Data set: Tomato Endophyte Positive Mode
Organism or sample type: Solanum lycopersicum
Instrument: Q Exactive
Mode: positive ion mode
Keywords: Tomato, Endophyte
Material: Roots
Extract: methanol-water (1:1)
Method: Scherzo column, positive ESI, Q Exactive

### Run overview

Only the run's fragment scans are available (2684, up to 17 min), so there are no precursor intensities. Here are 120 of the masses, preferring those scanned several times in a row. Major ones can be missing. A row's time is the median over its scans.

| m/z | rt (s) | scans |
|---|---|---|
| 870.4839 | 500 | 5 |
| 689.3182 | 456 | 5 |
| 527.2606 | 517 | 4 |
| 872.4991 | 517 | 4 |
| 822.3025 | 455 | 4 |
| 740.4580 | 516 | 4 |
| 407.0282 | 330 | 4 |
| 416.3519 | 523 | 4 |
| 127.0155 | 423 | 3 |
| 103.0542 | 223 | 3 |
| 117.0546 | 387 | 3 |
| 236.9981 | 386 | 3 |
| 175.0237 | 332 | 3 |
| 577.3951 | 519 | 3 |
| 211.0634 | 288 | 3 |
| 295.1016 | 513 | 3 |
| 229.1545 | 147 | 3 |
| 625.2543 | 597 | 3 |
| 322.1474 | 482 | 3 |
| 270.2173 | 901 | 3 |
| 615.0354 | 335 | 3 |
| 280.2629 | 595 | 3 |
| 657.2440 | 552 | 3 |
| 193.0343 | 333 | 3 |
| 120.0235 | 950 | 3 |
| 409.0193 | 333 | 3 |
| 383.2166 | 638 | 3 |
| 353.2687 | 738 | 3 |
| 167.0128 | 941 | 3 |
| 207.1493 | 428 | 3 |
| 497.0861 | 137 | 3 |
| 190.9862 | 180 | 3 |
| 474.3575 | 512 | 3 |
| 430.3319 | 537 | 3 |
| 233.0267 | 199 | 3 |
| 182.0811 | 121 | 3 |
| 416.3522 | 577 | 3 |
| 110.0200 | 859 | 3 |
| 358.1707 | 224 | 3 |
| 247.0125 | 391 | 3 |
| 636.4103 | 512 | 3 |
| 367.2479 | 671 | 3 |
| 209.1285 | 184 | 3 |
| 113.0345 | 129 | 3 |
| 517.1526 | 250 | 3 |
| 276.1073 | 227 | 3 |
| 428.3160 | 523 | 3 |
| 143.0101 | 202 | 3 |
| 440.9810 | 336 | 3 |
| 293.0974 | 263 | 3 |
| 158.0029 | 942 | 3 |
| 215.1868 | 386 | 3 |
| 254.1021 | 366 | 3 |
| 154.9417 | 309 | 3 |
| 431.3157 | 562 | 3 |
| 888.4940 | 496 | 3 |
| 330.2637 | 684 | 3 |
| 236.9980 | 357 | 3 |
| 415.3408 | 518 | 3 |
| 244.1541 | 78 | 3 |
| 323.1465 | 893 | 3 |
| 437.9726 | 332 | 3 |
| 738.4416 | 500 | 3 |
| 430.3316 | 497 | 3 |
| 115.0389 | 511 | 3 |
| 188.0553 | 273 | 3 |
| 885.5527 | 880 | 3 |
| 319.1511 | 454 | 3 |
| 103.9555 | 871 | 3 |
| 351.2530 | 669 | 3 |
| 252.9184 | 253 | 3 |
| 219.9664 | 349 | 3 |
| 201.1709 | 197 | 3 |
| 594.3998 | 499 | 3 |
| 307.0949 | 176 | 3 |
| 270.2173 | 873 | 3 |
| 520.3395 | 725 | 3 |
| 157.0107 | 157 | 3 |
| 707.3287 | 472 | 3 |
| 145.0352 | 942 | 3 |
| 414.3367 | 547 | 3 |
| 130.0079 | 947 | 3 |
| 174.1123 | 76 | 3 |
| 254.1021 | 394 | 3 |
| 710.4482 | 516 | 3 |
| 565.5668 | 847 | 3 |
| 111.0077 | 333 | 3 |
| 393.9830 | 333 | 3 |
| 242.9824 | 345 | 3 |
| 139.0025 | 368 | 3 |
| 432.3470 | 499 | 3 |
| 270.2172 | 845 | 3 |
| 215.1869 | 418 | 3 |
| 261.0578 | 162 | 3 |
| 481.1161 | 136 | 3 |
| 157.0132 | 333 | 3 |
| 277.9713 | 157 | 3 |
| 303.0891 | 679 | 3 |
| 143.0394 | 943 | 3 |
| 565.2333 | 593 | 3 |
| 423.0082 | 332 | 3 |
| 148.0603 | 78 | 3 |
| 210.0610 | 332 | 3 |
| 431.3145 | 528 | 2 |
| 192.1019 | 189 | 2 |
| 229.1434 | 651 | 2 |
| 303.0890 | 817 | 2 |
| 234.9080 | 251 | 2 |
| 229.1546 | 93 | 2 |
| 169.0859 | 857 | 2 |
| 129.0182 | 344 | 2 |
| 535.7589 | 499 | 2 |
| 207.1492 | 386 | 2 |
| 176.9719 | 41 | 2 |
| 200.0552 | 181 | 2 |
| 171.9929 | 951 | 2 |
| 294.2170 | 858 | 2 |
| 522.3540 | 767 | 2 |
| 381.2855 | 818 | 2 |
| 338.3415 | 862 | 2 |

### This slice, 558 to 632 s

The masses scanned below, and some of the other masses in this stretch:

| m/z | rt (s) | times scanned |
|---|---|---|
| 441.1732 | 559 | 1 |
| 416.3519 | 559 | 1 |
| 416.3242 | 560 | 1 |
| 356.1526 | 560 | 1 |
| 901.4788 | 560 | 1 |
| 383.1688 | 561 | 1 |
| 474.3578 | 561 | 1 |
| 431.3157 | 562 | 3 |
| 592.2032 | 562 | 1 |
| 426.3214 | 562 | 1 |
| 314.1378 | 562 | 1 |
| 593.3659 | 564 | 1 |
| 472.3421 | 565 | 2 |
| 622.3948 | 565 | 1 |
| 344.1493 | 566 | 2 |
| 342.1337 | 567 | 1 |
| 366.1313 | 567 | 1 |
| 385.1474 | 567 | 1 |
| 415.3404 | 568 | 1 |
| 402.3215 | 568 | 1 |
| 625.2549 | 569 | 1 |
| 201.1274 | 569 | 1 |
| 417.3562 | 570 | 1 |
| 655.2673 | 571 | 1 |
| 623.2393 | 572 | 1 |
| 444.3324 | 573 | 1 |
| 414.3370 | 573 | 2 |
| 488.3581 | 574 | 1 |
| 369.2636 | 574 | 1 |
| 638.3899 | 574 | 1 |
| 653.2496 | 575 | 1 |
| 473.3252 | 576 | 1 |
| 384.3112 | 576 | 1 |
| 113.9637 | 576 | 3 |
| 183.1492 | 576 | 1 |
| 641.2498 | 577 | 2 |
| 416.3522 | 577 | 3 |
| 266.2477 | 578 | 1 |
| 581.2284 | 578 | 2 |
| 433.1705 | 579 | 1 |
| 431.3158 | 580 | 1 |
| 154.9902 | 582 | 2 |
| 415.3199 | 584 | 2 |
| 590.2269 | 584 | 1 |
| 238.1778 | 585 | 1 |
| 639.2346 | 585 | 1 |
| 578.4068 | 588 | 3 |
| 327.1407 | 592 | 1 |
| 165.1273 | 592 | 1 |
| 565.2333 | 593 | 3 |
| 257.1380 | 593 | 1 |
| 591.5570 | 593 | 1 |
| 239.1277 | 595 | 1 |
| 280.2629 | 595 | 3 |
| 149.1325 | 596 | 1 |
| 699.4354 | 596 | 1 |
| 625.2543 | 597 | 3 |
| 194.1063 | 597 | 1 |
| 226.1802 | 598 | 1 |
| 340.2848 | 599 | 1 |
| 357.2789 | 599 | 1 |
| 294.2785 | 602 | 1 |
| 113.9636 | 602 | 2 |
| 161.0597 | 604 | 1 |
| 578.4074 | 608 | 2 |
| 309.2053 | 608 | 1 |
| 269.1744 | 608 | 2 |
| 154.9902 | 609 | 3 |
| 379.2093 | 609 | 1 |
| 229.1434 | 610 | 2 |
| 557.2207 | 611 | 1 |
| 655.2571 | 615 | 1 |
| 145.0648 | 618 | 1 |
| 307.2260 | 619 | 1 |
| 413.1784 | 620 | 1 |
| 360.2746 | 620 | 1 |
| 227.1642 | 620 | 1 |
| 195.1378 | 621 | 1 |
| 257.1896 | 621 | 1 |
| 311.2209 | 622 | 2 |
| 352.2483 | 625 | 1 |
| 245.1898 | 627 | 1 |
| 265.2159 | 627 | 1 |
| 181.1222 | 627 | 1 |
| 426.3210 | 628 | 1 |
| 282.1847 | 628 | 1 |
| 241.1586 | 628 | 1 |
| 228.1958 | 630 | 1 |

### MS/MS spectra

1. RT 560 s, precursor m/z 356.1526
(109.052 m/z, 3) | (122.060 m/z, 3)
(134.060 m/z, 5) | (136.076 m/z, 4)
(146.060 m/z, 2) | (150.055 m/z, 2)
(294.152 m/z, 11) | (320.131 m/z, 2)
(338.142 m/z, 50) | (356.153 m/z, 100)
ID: Formula only (level 4): C17H25NO5S, [M+H]+.
Peak formulas, by exact mass: 356.153 = precursor; 338.142 = C17H24NO4S+ (H2O lost); 320.131 = C17H22NO3S+ (2 H2O lost); 294.152 = C16H24NO2S+ (CH2O3 lost); 150.055 = C8H8NO2+; 146.060 = C9H8NO+; 136.076 = C8H10NO+; 134.060 = C8H8NO+; 122.060 = C7H8NO+

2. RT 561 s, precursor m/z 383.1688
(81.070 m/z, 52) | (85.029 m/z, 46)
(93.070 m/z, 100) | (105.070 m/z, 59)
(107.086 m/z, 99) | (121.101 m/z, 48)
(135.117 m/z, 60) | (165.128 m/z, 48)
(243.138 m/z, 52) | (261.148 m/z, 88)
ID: Best ion formula, uncertain: C19H27O8+. A better scan would help confirm this. (p = 0.89).
Peak formulas, by exact mass: 261.148 = C16H21O3+; 243.138 = C16H19O2+; 165.128 = C11H17O+; 135.117 = C10H15+; 121.101 = C9H13+; 107.086 = C8H11+; 105.070 = C8H9+; 93.070 = C7H9+; 85.029 = C4H5O2+; 81.070 = C6H9+

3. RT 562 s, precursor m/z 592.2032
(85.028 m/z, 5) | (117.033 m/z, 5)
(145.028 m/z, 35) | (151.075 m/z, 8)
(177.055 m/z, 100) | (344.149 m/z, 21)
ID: C28H34NO13+; most likely C28H33NO13 as [M+H]+. No structure assigned. (p = 0.97).
Peak formulas, by exact mass: 344.149 = C19H22NO5+; 177.055 = C10H9O3+; 151.075 = C9H11O2+; 145.028 = C9H5O2+; 117.033 = C8H5O+; 85.028 = C4H5O2+

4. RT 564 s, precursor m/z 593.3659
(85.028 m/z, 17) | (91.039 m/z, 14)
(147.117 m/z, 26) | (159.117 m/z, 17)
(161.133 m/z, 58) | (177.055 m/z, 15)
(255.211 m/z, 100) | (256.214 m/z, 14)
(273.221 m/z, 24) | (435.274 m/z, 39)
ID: Composition C33H53O9+; not identified further. (p = 0.92).
Peak formulas, by exact mass: 435.274 = C25H39O6+; 273.221 = C19H29O+; 255.211 = C19H27+; 177.055 = C10H9O3+; 161.133 = C12H17+; 159.117 = C12H15+; 147.117 = C11H15+; 91.039 = C3H7O3+; 85.028 = C4H5O2+

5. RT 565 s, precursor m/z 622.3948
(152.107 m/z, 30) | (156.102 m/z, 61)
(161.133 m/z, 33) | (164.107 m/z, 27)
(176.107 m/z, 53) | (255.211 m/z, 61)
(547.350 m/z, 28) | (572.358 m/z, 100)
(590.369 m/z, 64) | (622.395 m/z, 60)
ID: C34H56NO9+; most likely C34H55NO9 as [M+H]+. No structure assigned. (p = 0.92).
Peak formulas, by exact mass: 622.395 = precursor; 590.369 = C33H52NO8+ (CH4O lost); 572.358 = C33H50NO7+; 547.350 = C31H49NO7+•; 255.211 = C19H27+; 176.107 = C11H14NO+; 164.107 = C10H14NO+; 161.133 = C12H17+; 156.102 = C8H14NO2+; 152.107 = C9H14NO+

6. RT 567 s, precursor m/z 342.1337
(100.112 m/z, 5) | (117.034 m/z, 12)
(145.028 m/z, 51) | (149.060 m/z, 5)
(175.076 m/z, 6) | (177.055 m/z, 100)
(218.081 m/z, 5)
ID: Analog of N-trans-Feruloyloctopamine (COc1cc(C=CC(=O)NCC(O)c2ccc(O)cc2)ccc1O); mass difference +12.0000, +C. 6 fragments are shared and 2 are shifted. That gives C19H19NO5 ([M+H]+). The link is tentative.
Peak formulas, by exact mass: 177.055 = C10H9O3+; 149.060 = C9H9O2+; 145.028 = C9H5O2+; 117.034 = C8H5O+

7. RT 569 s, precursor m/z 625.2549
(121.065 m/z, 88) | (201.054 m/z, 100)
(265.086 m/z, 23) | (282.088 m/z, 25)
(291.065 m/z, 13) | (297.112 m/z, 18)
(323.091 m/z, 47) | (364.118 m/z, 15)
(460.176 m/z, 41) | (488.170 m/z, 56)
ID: Tentatively Cannabisin D, COc1cc(C2c3cc(O)c(OC)cc3C=C(C(=O)NCCc3ccc(O)cc3)C2C(=O)NCCc2ccc(O)cc2)ccc1O or a related isomer (C36H36N2O8, [M+H]+). (p = 0.52).
Peak formulas, by exact mass: 488.170 = C28H26NO7+; 460.176 = C27H26NO6+; 364.118 = C21H18NO5+; 323.091 = C19H15O5+; 297.112 = C18H17O4+; 291.065 = C18H11O4+; 282.088 = C17H14O4+•; 265.086 = C17H13O3+; 201.054 = C12H9O3+; 121.065 = C8H9O+
Structure candidates for C36H36N2O8 [M+H]+, most likely first: 0.32 Cannabisin D, COc1cc(C2c3cc(O)c(OC)cc3C=C(C(=O)NCCc3ccc(O)cc3)C2C(=O)NCCc2ccc(O)cc2)ccc1O; 0.08 COc1cc(C2c3cc(O)c(OC)cc3C(=CC(=O)NCCc3ccc(O)cc3)C2C(=O)NCCc2ccc(O)cc2)ccc1O; 0.06 Grossamide or its isomer, COc1cc(C2Oc3c(OC)cc(C=CC(=O)NCCc4ccc(O)cc4)cc3C2C(=O)NCCc2ccc(O)cc2)ccc1O; 0.03 Heliotropamide, COc1cc(C=C2C(=O)N(CCc3ccc(O)cc3)C(c3ccc(O)c(OC)c3)C2C(=O)NCCc2ccc(O)cc2)ccc1O; 0.03 COc1cc(C=C(C(=O)NCCc2ccc(O)cc2)C(=Cc2ccc(O)c(OC)c2)C(=O)NCCc2ccc(O)cc2)ccc1O; 0.48 something else

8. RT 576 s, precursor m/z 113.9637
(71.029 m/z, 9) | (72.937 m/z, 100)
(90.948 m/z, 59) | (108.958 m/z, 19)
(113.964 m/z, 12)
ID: Likely iron adduct ion: FeC2H4NO+. (p = 0.97)

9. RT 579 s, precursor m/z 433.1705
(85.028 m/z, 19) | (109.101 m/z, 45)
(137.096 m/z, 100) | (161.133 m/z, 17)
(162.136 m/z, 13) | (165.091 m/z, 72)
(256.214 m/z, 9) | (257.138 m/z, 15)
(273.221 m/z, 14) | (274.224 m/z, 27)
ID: Best ion formula, uncertain: C19H29O11+. (p = 0.56).
Peak formulas, by exact mass: 257.138 = C13H21O5+; 165.091 = C10H13O2+; 161.133 = C12H17+; 137.096 = C9H13O+; 109.101 = C8H13+; 85.028 = C4H5O2+

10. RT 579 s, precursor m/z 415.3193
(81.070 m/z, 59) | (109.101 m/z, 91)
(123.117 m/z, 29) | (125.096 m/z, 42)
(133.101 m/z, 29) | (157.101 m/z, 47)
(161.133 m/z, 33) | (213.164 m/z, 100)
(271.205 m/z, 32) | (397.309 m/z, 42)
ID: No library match. No formula scored well. Losses from the precursor: H2O to 397.309. Low-mass fragments fit 161.133 C12H17+, 157.101 C12H13+, 133.101 C10H13+, 125.096 C8H13O+, 123.117 C9H15+, 109.101 C8H13+, 81.070 C6H9+.

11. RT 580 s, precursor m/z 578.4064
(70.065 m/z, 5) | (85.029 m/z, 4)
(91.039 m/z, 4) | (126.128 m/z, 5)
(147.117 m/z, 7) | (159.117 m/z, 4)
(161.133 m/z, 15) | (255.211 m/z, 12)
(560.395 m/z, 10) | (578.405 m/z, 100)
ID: Tentatively CC1CCC2(NC1)OC1CC3C4CCC5CC(OC6OC(CO)C(O)C(O)C6O)CCC5(C)C4CCC3(C)C1C2C or a related isomer (C33H55NO7, [M+H]+). (p = 0.67).
Peak formulas, by exact mass: 578.405 = precursor; 560.395 = C33H54NO6+ (H2O lost); 255.211 = C19H27+; 161.133 = C12H17+; 159.117 = C12H15+; 147.117 = C11H15+; 126.128 = C8H16N+; 91.039 = C3H7O3+; 85.029 = C4H5O2+; 70.065 = C4H8N+

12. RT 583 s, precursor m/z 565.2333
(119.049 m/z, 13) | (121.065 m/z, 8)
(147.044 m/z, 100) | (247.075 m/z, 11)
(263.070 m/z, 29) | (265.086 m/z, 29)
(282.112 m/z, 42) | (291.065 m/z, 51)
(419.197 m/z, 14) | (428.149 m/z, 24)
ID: [M+H]+ of C34H32N2O6; best candidate, uncertain: O=C(C=Cc1ccc2c(c1)C(C(=O)NCCc1ccc(O)cc1)C(c1ccc(O)cc1)O2)NCCc1ccc(O)cc1. (p = 0.61).
Peak formulas, by exact mass: 428.149 = C26H22NO5+; 419.197 = C25H27N2O4+; 291.065 = C18H11O4+; 282.112 = C17H16NO3+; 265.086 = C17H13O3+; 263.070 = C17H11O3+; 247.075 = C17H11O2+; 147.044 = C9H7O2+; 121.065 = C8H9O+; 119.049 = C8H7O+
Structure candidates for C34H32N2O6 [M+H]+, most likely first: 0.61 O=C(C=Cc1ccc2c(c1)C(C(=O)NCCc1ccc(O)cc1)C(c1ccc(O)cc1)O2)NCCc1ccc(O)cc1; 0.39 something else

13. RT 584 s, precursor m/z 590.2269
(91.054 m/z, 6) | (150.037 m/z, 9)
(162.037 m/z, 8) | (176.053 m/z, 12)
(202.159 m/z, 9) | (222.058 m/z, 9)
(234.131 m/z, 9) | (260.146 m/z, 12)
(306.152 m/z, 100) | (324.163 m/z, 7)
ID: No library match. Tentative formulas, best first: C26H40NO12S+, score 0.10. Low-mass fragments fit 91.054 C7H7+.

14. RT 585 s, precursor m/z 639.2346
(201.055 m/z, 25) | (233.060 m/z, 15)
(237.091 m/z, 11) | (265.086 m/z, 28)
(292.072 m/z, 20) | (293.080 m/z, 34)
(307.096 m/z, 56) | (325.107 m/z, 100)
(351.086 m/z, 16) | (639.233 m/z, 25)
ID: [M+H]+ of C36H34N2O9, probably Tribulusamide B, COc1cc(C2Oc3c(OC)cc(C=CC(=O)NCCc4ccc(O)cc4)cc3C2C(=O)NCC(=O)c2ccc(O)cc2)ccc1O. (p = 0.71).
Peak formulas, by exact mass: 639.233 = precursor; 351.086 = C20H15O6+; 325.107 = C19H17O5+; 307.096 = C19H15O4+; 293.080 = C18H13O4+; 292.072 = C18H12O4+•; 265.086 = C17H13O3+; 237.091 = C16H13O2+; 233.060 = C16H9O2+; 201.055 = C12H9O3+
Structure candidates for C36H34N2O9 [M+H]+, most likely first: 0.71 Tribulusamide B, COc1cc(C2Oc3c(OC)cc(C=CC(=O)NCCc4ccc(O)cc4)cc3C2C(=O)NCC(=O)c2ccc(O)cc2)ccc1O; 0.29 something else

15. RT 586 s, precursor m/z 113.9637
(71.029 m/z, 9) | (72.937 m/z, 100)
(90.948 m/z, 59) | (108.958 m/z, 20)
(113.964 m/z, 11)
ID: Likely iron adduct ion: FeC2H4NO+. (p = 0.97)

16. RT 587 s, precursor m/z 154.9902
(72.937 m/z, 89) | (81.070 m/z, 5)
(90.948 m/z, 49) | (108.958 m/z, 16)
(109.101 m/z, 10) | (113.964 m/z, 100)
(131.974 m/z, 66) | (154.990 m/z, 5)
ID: Likely inorganic or metal-containing ion. (p = 0.80)

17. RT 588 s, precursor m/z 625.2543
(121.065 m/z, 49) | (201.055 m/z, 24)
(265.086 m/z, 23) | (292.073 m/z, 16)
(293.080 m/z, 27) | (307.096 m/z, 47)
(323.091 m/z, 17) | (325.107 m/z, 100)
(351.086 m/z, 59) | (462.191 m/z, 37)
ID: [M+H]+ of C36H36N2O8; best candidate, uncertain: Grossamide or its isomer, COc1cc(C2Oc3c(OC)cc(C=CC(=O)NCCc4ccc(O)cc4)cc3C2C(=O)NCCc2ccc(O)cc2)ccc1O. (p = 0.54).
Peak formulas, by exact mass: 462.191 = C27H28NO6+; 351.086 = C20H15O6+; 325.107 = C19H17O5+; 323.091 = C19H15O5+; 307.096 = C19H15O4+; 293.080 = C18H13O4+; 292.073 = C18H12O4+•; 265.086 = C17H13O3+; 201.055 = C12H9O3+; 121.065 = C8H9O+
Structure candidates for C36H36N2O8 [M+H]+, most likely first: 0.54 Grossamide or its isomer, COc1cc(C2Oc3c(OC)cc(C=CC(=O)NCCc4ccc(O)cc4)cc3C2C(=O)NCCc2ccc(O)cc2)ccc1O; 0.03 COc1cc(C=C(C(=O)NCCc2ccc(O)cc2)C(=Cc2ccc(O)c(OC)c2)C(=O)NCCc2ccc(O)cc2)ccc1O; 0.43 something else

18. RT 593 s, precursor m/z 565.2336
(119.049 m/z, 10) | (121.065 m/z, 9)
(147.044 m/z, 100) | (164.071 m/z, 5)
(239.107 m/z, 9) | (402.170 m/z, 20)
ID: [M+H]+ of C34H32N2O6; best candidate, uncertain: O=C(C=Cc1ccc2c(c1)C(C(=O)NCCc1ccc(O)cc1)C(c1ccc(O)cc1)O2)NCCc1ccc(O)cc1. A better scan would help confirm this. (p = 0.58).
Peak formulas, by exact mass: 402.170 = C25H24NO4+; 239.107 = C16H15O2+; 164.071 = C9H10NO2+; 147.044 = C9H7O2+; 121.065 = C8H9O+; 119.049 = C8H7O+
Structure candidates for C34H32N2O6 [M+H]+, most likely first: 0.58 O=C(C=Cc1ccc2c(c1)C(C(=O)NCCc1ccc(O)cc1)C(c1ccc(O)cc1)O2)NCCc1ccc(O)cc1; 0.42 something else

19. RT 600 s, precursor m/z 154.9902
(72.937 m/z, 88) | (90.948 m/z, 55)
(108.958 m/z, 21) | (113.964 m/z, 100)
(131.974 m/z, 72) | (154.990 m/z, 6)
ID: Likely inorganic or metal-containing ion. (p = 0.80)

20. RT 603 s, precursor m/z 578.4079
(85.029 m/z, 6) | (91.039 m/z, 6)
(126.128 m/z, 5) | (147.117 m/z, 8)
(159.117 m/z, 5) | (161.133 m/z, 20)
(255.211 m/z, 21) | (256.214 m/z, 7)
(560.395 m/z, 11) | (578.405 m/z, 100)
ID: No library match. No formula scored well. Low-mass fragments fit 161.133 C12H17+, 159.117 C12H15+, 147.117 C11H15+, 126.128 C8H16N+, 91.039 C3H7O3+, 85.029 C4H5O2+.

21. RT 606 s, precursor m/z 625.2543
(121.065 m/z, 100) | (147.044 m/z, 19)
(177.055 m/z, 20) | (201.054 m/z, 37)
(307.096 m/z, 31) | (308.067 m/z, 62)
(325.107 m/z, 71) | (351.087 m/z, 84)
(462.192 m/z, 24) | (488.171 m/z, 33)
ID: [M+H]+ of C36H36N2O8; probably Grossamide or its isomer, COc1cc(C2Oc3c(OC)cc(C=CC(=O)NCCc4ccc(O)cc4)cc3C2C(=O)NCCc2ccc(O)cc2)ccc1O or a near isomer. (p = 0.83).
Peak formulas, by exact mass: 488.171 = C28H26NO7+; 462.192 = C27H28NO6+; 351.087 = C20H15O6+; 325.107 = C19H17O5+; 308.067 = C18H12O5+•; 307.096 = C19H15O4+; 201.054 = C12H9O3+; 177.055 = C10H9O3+; 147.044 = C9H7O2+; 121.065 = C8H9O+
Structure candidates for C36H36N2O8 [M+H]+, most likely first: 0.35 Grossamide or its isomer, COc1cc(C2Oc3c(OC)cc(C=CC(=O)NCCc4ccc(O)cc4)cc3C2C(=O)NCCc2ccc(O)cc2)ccc1O; 0.05 COc1cc(C=C(C(=O)NCCc2ccc(O)cc2)C(=Cc2ccc(O)c(OC)c2)C(=O)NCCc2ccc(O)cc2)ccc1O; 0.03 COc1cc(O)cc(C2Oc3c(OC)cc(C=CC(=O)NCCc4ccc(O)cc4)cc3C2C(=O)NCCc2ccc(O)cc2)c1; 0.57 something else

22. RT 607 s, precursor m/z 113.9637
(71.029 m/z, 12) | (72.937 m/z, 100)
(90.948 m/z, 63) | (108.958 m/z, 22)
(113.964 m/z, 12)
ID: Likely iron adduct ion: FeC2H4NO+. (p = 0.97)

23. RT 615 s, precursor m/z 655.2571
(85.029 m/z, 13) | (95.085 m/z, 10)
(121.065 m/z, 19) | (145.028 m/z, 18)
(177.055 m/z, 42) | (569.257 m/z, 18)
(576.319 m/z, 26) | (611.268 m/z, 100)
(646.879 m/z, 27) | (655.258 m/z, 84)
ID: C29H44NaO15+; most likely C29H44O15 as [M+Na]+. No structure assigned. A better scan would help confirm this. (p = 0.81).
Peak formulas, by exact mass: 655.258 = precursor; 611.268 = C28H44NaO13+ (CO2 lost); 569.257 = C26H42NaO12+ (C3H2O3 lost); 177.055 = C10H9O3+; 145.028 = C9H5O2+; 121.065 = C8H9O+; 95.085 = C7H11+; 85.029 = C4H5O2+

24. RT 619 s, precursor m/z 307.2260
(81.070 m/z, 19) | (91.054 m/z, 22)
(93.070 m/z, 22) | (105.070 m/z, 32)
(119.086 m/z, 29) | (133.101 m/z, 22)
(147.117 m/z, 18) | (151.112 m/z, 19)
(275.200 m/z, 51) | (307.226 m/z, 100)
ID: Composition C19H31O3+; not identified further. (p = 1.00).
Peak formulas, by exact mass: 307.226 = precursor; 275.200 = C18H27O2+ (CH4O lost); 151.112 = C10H15O+; 147.117 = C11H15+; 133.101 = C10H13+; 119.086 = C9H11+; 105.070 = C8H9+; 93.070 = C7H9+; 91.054 = C7H7+; 81.070 = C6H9+

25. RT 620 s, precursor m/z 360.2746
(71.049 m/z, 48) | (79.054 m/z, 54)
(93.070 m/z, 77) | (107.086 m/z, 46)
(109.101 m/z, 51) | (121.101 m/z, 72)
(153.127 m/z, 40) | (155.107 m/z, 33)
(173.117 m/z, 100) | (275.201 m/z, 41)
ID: C19H38NO5+; most likely C19H34O5 as [M+NH4]+. No structure assigned. (p = 0.97). Likely class: Fatty Acyls.
Peak formulas, by exact mass: 275.201 = C18H27O2+; 173.117 = C9H17O3+; 155.107 = C9H15O2+; 153.127 = C10H17O+; 121.101 = C9H13+; 109.101 = C8H13+; 107.086 = C8H11+; 93.070 = C7H9+; 79.054 = C6H7+; 71.049 = C4H7O+

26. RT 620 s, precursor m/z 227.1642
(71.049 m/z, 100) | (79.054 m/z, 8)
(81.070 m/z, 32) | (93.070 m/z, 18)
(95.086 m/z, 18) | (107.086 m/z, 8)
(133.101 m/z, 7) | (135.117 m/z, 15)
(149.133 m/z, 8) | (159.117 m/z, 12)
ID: Composition C13H23O3+; not identified further. (p = 1.00).
Peak formulas, by exact mass: 159.117 = C12H15+; 149.133 = C11H17+ (C2H6O3 lost); 135.117 = C10H15+ (C3H8O3 lost); 133.101 = C10H13+; 107.086 = C8H11+; 95.086 = C7H11+; 93.070 = C7H9+; 81.070 = C6H9+; 79.054 = C6H7+; 71.049 = C4H7O+

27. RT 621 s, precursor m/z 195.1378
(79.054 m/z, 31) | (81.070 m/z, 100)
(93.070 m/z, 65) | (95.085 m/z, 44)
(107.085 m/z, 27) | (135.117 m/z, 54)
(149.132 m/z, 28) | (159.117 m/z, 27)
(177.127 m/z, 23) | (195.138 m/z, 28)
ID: Composition C12H19O2+; not identified further. (p = 1.00).
Peak formulas, by exact mass: 195.138 = precursor; 177.127 = C12H17O+ (H2O lost); 159.117 = C12H15+ (2 H2O lost); 149.132 = C11H17+ (CH2O2 lost); 135.117 = C10H15+ (C2H4O2 lost); 107.085 = C8H11+ (C4H8O2 lost); 95.085 = C7H11+; 93.070 = C7H9+; 81.070 = C6H9+; 79.054 = C6H7+

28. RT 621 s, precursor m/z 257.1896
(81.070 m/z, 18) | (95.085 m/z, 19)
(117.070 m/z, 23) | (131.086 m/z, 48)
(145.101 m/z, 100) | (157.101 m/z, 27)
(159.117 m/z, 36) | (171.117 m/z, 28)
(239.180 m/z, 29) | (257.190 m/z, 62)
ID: Composition C18H25O+; not identified further. (p = 1.00).
Peak formulas, by exact mass: 257.190 = precursor; 239.180 = C18H23+ (H2O lost); 171.117 = C13H15+ (C5H10O lost); 159.117 = C12H15+ (C6H10O lost); 157.101 = C12H13+; 145.101 = C11H13+; 131.086 = C10H11+; 117.070 = C9H9+; 95.085 = C7H11+; 81.070 = C6H9+

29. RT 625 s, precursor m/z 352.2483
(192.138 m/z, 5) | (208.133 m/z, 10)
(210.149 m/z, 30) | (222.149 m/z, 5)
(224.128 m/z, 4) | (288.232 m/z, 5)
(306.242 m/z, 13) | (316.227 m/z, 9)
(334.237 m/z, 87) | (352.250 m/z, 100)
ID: C20H34NO4+; most likely C20H33NO4 as [M+H]+. No structure assigned. (p = 0.70).
Peak formulas, by exact mass: 352.250 = precursor; 334.237 = C20H32NO3+ (H2O lost); 316.227 = C20H30NO2+ (2 H2O lost); 306.242 = C19H32NO2+ (CH2O2 lost); 288.232 = C19H30NO+ (CH2O2 + H2O lost); 224.128 = C12H18NO3+; 222.149 = C13H20NO2+; 210.149 = C12H20NO2+; 208.133 = C12H18NO2+; 192.138 = C12H18NO+

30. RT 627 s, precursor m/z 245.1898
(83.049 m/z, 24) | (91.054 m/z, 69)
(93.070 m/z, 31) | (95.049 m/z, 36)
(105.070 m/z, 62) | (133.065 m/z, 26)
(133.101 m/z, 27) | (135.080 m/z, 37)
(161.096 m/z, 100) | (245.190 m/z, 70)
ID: Composition C17H25O+; not identified further. (p = 1.00).
Peak formulas, by exact mass: 245.190 = precursor; 161.096 = C11H13O+ (C6H12 lost); 135.080 = C9H11O+; 133.101 = C10H13+; 133.065 = C9H9O+; 105.070 = C8H9+; 95.049 = C6H7O+; 93.070 = C7H9+; 91.054 = C7H7+; 83.049 = C5H7O+

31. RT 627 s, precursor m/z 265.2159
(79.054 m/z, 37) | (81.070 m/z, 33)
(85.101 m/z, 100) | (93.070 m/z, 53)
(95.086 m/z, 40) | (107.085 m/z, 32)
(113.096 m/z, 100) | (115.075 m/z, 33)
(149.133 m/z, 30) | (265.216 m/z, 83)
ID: Composition C17H29O2+; not identified further. (p = 0.99).
Peak formulas, by exact mass: 265.216 = precursor; 149.133 = C11H17+; 115.075 = C6H11O2+; 113.096 = C7H13O+; 107.085 = C8H11+; 95.086 = C7H11+; 93.070 = C7H9+; 85.101 = C6H13+; 81.070 = C6H9+; 79.054 = C6H7+

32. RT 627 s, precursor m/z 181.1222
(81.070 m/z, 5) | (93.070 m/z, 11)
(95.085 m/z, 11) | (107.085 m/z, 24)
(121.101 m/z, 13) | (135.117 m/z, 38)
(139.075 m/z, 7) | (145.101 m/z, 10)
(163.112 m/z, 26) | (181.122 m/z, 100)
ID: Putatively Dihydroactinidiolide (C11H16O2, [M+H]+): C1(=O)C=C2C(C)(C)CCCC2(C)O1.
Peak formulas, by exact mass: 181.122 = precursor; 163.112 = C11H15O+ (H2O lost); 145.101 = C11H13+ (2 H2O lost); 139.075 = C8H11O2+ (C3H6 lost); 135.117 = C10H15+ (CH2O2 lost); 121.101 = C9H13+ (C2H4O2 lost); 107.085 = C8H11+ (C3H6O2 lost); 95.085 = C7H11+ (C4H6O2 lost); 93.070 = C7H9+ (C4H8O2 lost); 81.070 = C6H9+

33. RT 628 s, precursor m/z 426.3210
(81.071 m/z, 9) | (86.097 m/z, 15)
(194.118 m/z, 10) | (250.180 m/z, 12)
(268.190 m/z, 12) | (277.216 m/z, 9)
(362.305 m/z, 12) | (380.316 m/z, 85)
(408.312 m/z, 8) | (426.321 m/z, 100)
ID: C24H44NO5+; most likely C24H43NO5 as [M+H]+. No structure assigned. (p = 0.89).
Peak formulas, by exact mass: 426.321 = precursor; 408.312 = C24H42NO4+ (H2O lost); 380.316 = C23H42NO3+ (CH2O2 lost); 362.305 = C23H40NO2+ (CH2O2 + H2O lost); 277.216 = C18H29O2+; 268.190 = C15H26NO3+; 250.180 = C15H24NO2+; 194.118 = C11H16NO2+

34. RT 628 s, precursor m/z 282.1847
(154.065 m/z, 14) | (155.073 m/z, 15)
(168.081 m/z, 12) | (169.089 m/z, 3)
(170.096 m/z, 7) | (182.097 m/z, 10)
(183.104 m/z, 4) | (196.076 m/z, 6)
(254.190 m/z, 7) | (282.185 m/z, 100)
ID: Composition C19H24NO+; not identified further. (p = 0.99).
Peak formulas, by exact mass: 282.185 = precursor; 254.190 = C18H24N+ (CO lost); 196.076 = C13H10NO+ (C6H14 lost); 183.104 = C13H13N+•; 182.097 = C13H12N+; 170.096 = C12H12N+; 169.089 = C12H11N+•; 168.081 = C12H10N+; 155.073 = C11H9N+•; 154.065 = C11H8N+

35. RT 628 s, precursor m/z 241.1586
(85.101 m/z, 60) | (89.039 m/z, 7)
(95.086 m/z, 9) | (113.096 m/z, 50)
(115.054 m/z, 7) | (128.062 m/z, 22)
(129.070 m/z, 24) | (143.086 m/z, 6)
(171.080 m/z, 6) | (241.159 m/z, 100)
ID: Composition C17H21O+; not identified further. (p = 0.99).
Peak formulas, by exact mass: 241.159 = precursor; 171.080 = C12H11O+ (C5H10 lost); 143.086 = C11H11+ (C6H10O lost); 129.070 = C10H9+; 128.062 = C10H8+•; 115.054 = C9H7+; 113.096 = C7H13O+; 95.086 = C7H11+; 89.039 = C7H5+; 85.101 = C6H13+

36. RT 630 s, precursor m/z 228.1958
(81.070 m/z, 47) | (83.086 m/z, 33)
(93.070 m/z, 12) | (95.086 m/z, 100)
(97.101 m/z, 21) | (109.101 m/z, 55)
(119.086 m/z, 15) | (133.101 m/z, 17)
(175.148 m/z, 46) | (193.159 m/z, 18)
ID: Composition C13H26NO2+; not identified further. (p = 1.00).
Peak formulas, by exact mass: 193.159 = C13H21O+ (H2O + NH3 lost); 175.148 = C13H19+ (2 H2O + NH3 lost); 133.101 = C10H13+; 119.086 = C9H11+; 109.101 = C8H13+; 97.101 = C7H13+; 95.086 = C7H11+; 93.070 = C7H9+; 83.086 = C6H11+; 81.070 = C6H9+

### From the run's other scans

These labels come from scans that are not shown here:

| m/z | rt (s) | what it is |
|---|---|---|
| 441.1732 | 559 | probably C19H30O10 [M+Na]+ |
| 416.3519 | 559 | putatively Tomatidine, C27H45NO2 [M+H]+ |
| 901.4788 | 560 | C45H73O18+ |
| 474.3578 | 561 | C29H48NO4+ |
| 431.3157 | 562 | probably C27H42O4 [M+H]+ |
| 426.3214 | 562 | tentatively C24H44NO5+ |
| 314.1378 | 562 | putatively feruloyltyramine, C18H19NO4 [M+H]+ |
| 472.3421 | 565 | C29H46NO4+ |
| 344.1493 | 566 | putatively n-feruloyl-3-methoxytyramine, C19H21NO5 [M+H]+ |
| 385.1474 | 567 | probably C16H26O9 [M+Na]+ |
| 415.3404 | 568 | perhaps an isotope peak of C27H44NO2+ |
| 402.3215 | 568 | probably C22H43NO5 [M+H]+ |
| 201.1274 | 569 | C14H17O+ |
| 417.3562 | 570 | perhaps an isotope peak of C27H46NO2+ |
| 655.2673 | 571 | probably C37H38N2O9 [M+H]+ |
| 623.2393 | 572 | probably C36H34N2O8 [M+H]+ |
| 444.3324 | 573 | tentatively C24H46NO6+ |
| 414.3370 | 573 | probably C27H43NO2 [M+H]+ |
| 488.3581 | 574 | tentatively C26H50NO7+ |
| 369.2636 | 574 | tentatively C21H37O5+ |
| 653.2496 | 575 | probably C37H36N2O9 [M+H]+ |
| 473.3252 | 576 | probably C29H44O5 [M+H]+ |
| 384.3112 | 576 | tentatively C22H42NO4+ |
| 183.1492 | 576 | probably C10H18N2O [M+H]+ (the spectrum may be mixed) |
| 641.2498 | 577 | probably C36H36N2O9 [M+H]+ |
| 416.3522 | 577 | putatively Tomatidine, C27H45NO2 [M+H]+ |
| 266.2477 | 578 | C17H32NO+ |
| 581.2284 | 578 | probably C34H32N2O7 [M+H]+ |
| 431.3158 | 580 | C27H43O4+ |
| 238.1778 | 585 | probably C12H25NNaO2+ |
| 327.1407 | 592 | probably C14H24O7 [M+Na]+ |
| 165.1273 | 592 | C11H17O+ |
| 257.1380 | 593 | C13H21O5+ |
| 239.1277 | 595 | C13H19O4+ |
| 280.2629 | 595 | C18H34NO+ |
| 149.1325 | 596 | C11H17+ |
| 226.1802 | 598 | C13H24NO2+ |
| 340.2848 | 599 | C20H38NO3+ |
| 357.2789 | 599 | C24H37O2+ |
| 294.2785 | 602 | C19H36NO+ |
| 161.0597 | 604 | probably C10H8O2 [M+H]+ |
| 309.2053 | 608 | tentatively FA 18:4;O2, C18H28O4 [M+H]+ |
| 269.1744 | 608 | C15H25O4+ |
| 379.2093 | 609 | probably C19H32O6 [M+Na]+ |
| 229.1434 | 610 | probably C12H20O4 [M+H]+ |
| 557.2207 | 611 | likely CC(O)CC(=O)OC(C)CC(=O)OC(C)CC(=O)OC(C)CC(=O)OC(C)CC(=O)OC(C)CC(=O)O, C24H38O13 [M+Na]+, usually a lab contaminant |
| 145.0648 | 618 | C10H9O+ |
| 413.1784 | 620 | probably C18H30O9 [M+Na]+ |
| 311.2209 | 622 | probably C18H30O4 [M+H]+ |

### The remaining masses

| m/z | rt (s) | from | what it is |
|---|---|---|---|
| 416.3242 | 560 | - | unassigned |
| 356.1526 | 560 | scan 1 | probably C17H25NO5S [M+H]+ |
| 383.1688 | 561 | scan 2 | tentatively C19H27O8+ |
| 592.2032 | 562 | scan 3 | probably C28H33NO13 [M+H]+ |
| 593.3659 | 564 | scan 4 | C33H53O9+ |
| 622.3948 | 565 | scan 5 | probably C34H55NO9 [M+H]+ |
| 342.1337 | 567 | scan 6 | probably C19H19NO5 [M+H]+ |
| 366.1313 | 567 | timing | probably [M+Na]+ of the molecule that gives 344.1493 (putatively n-feruloyl-3-methoxytyramine) |
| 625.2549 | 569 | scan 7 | tentatively Cannabisin D or an isomer, C36H36N2O8 [M+H]+ |
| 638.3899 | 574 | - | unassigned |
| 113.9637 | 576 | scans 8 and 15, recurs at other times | probably an iron adduct ion (perhaps background, or a peak's tail) |
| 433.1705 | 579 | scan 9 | tentatively C19H29O11+ |
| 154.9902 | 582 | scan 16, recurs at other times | probably an inorganic or metal-containing ion (perhaps background, or a peak's tail) |
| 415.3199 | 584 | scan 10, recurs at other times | unassigned (perhaps background, or a peak's tail) |
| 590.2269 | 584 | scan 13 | unassigned |
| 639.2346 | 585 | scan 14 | likely Tribulusamide B, C36H34N2O9 [M+H]+ |
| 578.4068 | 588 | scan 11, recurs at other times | tentatively CC1CCC2(NC1)OC1CC3C4CCC5CC(OC6OC(CO)C(O)C(O)C6O)CCC5(C)C4CCC3(C)C1C2C or an isomer, C33H55NO7 [M+H]+ (perhaps background, or a peak's tail) |
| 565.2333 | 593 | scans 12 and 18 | tentatively O=C(C=Cc1ccc2c(c1)C(C(=O)NCCc1ccc(O)cc1)C(c1ccc(O)cc1)O2)NCCc1ccc(O)cc1, C34H32N2O6 [M+H]+ |
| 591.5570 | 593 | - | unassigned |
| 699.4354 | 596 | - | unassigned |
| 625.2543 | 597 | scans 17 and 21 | likely Grossamide or its isomer, C36H36N2O8 [M+H]+ |
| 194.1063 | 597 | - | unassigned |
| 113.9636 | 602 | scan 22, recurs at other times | probably an iron adduct ion (perhaps background, or a peak's tail) |
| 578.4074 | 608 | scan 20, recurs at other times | unassigned (perhaps background, or a peak's tail) |
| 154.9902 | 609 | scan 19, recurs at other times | probably an inorganic or metal-containing ion (perhaps background, or a peak's tail) |
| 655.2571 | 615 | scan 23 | probably C29H44O15 [M+Na]+ |
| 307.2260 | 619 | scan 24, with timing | probably [M+H-2H2O]+ of the molecule that gives 360.2746 (C19H34O5) |
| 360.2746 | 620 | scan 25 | probably C19H34O5 [M+NH4]+ |
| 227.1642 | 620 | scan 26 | C13H23O3+ |
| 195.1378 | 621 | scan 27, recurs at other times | C12H19O2+ (perhaps background, or a peak's tail) |
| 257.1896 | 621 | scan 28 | C18H25O+ |
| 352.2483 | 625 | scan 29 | probably C20H33NO4 [M+H]+ |
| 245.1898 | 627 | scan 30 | C17H25O+ |
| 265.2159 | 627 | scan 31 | C17H29O2+ |
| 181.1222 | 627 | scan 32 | putatively Dihydroactinidiolide, C11H16O2 [M+H]+ |
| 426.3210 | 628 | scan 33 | probably C24H43NO5 [M+H]+ |
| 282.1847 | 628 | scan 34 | C19H24NO+ |
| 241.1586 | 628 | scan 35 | C17H21O+ |
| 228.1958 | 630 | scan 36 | C13H26NO2+ |

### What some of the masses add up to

- At 566 s, 2 masses probably come from one molecule, putatively n-feruloyl-3-methoxytyramine (C19H21NO5): 344.1493 [M+H]+ and 366.1313 [M+Na]+.
- At 620 s, 2 masses probably come from one molecule, C19H34O5: 360.2746 [M+NH4]+ and 307.2260 [M+H-2H2O]+.